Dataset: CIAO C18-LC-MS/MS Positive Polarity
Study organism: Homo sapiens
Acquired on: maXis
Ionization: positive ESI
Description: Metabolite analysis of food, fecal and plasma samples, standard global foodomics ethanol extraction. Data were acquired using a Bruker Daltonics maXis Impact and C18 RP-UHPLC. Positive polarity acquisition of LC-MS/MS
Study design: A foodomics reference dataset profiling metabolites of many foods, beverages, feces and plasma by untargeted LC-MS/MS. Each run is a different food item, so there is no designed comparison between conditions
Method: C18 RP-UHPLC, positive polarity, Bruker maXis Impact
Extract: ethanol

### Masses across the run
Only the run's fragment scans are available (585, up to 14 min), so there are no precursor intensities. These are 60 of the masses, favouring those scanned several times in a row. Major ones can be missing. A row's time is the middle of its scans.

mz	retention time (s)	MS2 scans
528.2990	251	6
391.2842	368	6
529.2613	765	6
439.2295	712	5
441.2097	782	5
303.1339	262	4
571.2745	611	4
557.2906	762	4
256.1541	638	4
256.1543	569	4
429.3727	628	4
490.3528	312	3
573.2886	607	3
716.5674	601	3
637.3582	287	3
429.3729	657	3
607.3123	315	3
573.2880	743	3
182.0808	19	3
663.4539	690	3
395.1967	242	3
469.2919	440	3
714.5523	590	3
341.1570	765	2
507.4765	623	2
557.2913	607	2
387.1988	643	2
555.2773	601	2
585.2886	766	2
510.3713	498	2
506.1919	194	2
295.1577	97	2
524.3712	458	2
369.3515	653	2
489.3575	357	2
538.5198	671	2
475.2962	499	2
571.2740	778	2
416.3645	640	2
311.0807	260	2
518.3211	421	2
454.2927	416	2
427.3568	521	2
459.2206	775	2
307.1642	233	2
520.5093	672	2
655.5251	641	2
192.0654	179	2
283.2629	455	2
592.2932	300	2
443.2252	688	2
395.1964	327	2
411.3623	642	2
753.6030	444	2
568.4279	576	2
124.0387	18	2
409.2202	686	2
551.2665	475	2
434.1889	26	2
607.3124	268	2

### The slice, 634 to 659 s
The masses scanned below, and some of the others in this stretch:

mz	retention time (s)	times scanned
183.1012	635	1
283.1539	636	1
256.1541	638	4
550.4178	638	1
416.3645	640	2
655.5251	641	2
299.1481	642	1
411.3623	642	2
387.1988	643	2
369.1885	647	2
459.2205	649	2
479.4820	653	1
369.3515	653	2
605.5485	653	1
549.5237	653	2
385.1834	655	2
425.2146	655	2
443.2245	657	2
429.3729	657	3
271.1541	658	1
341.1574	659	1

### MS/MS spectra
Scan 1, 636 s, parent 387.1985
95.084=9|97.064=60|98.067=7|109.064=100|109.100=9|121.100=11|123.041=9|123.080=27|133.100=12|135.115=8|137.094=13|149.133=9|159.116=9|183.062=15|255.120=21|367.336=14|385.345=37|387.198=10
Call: Ion formula probably C17H32NaO8+. Another ion of the same compound would help confirm this.
Peak assignments:
- 387.198 C17H32NaO8+ (precursor)
- 183.062 C7H12NaO4+
- 159.116 C12H15+
- 149.133 C11H17+
- 137.094 C7H14NaO+
- 135.115 C10H15+
- 133.100 C10H13+
- 109.100 C8H13+
- 109.064 C7H9O+
- 97.064 C6H9O+
- 95.084 C7H11+

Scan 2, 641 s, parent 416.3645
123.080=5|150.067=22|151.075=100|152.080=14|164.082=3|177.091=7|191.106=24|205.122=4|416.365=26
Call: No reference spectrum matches. No confident formula. By mass alone: 151.075 C9H11O2+.

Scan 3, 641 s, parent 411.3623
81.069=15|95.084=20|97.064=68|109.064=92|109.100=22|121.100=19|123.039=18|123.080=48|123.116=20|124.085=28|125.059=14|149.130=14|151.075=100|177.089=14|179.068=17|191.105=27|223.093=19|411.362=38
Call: Ion formula probably C29H47O+. Another ion of the same compound would help confirm this.
Peak assignments:
- 411.362 C29H47O+ (precursor)
- 123.116 C9H15+
- 109.100 C8H13+
- 109.064 C7H9O+
- 97.064 C6H9O+
- 95.084 C7H11+
- 81.069 C6H9+

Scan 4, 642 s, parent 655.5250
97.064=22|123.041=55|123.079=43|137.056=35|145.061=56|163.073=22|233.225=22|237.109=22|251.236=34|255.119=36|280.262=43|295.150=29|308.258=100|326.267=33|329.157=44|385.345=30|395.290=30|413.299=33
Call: Ion C37H71N2O7+, likely [M+H]+ of C37H70N2O7; structure open.

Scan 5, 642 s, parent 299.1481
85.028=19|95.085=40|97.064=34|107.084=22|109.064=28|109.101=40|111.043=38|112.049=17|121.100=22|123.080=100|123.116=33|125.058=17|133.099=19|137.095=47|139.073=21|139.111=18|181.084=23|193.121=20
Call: Ion formula probably C15H23O6+.
Peak assignments:
- 193.121 C12H17O2+
- 139.111 C9H15O+
- 137.095 C9H13O+
- 123.116 C9H15+
- 111.043 C6H7O2+
- 109.101 C8H13+
- 109.064 C7H9O+
- 97.064 C6H9O+
- 95.085 C7H11+
- 85.028 C4H5O2+

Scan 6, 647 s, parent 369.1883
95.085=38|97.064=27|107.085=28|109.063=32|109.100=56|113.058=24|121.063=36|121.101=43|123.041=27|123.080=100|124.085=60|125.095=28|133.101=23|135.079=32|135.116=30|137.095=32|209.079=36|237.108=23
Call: Ion formula probably C17H30NaO7+. Another ion of the same compound would help confirm this.
Peak assignments:
- 237.108 C11H18NaO4+
- 137.095 C9H13O+
- 135.116 C10H15+
- 135.079 C9H11O+
- 133.101 C10H13+
- 125.095 C8H13O+
- 121.063 C6H10NaO+
- 113.058 C6H9O2+
- 109.100 C8H13+
- 107.085 C8H11+
- 97.064 C6H9O+
- 95.085 C7H11+

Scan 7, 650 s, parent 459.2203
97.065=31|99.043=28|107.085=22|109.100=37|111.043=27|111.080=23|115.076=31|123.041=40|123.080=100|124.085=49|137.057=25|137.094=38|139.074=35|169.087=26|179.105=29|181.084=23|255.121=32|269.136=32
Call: Ion formula probably C20H36NaO10+. Another ion of the same compound would help confirm this.
Peak assignments:
- 269.136 C14H21O5+
- 179.105 C11H15O2+
- 139.074 C8H11O2+
- 111.080 C7H11O+
- 111.043 C6H7O2+
- 109.100 C8H13+
- 107.085 C8H11+
- 99.043 C5H7O2+
- 97.065 C6H9O+

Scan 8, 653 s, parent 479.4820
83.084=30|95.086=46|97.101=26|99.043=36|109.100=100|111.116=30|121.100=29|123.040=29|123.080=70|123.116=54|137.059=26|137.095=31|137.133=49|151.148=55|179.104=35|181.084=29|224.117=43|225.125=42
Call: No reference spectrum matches. No confident formula. By mass alone: 137.095 C9H13O+, 123.116 C9H15+, 111.116 C8H15+, 109.100 C8H13+, 99.043 C5H7O2+, 97.101 C7H13+, 95.086 C7H11+.

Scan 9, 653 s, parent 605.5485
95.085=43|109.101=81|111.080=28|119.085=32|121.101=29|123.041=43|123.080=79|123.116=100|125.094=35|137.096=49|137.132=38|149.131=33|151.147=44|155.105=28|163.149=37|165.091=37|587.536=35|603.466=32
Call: Ion formula probably C39H73O4+.
Peak assignments:
- 587.536 C39H71O3+ (loss of H2O)
- 165.091 C10H13O2+
- 155.105 C9H15O2+
- 151.147 C11H19+
- 149.131 C11H17+
- 137.132 C10H17+
- 137.096 C9H13O+
- 123.116 C9H15+
- 119.085 C9H11+
- 111.080 C7H11O+
- 109.101 C8H13+
- 95.085 C7H11+

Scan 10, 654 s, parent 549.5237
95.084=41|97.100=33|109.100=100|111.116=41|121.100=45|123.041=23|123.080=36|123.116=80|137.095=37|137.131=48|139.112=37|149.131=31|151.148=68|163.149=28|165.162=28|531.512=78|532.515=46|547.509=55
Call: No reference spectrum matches. Ranked ion formulas (unconfirmed): C36H69O3+ 0.94. Under C36H69O3+: assigned ions: 531.512 C36H67O2+, 165.162 C12H21+, 151.148 C11H19+, 149.131 C11H17+, 139.112 C9H15O+, 137.131 C10H17+, 137.095 C9H13O+, 123.116 C9H15+, 111.116 C8H15+, 109.100 C8H13+, 97.100 C7H13+, 95.084 C7H11+. Precursor loses H2O to 531.512.

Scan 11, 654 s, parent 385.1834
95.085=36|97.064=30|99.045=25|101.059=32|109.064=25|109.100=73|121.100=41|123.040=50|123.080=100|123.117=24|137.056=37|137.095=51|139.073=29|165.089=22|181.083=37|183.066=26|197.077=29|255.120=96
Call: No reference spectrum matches. No confident formula. By mass alone: 137.095 C9H13O+, 123.117 C9H15+, 109.100 C8H13+, 109.064 C7H9O+, 101.059 C5H9O2+, 97.064 C6H9O+, 95.085 C7H11+.

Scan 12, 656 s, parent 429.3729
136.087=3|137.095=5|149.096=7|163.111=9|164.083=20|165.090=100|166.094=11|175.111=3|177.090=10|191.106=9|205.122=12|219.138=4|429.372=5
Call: Ion C29H49O2+, likely [M+H]+ of C29H48O2; structure open. Class: Prenol lipids.
Peak assignments:
- 429.372 C29H49O2+ (precursor)
- 219.138 C14H19O2+
- 205.122 C13H17O2+
- 191.106 C12H15O2+
- 177.090 C11H13O2+
- 165.090 C10H13O2+
- 164.083 C10H12O2+•
- 163.111 C11H15O+
- 149.096 C10H13O+
- 137.095 C9H13O+

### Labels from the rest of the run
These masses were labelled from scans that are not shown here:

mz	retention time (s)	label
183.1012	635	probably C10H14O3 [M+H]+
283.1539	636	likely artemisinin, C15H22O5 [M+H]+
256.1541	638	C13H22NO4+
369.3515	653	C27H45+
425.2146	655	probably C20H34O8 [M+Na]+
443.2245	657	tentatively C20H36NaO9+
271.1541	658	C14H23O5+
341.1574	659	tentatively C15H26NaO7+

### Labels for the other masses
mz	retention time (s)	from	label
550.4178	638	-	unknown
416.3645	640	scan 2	unknown
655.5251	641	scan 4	probably C37H70N2O7 [M+H]+
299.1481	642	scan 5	tentatively C15H23O6+
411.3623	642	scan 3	tentatively C29H47O+
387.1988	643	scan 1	tentatively C17H32NaO8+
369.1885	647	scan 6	tentatively C17H30NaO7+
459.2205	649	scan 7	tentatively C20H36NaO10+
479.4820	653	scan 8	unknown
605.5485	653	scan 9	tentatively C39H73O4+
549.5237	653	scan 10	unknown
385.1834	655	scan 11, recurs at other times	unknown (perhaps background, or a peak's tail)
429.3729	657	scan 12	probably C29H48O2 [M+H]+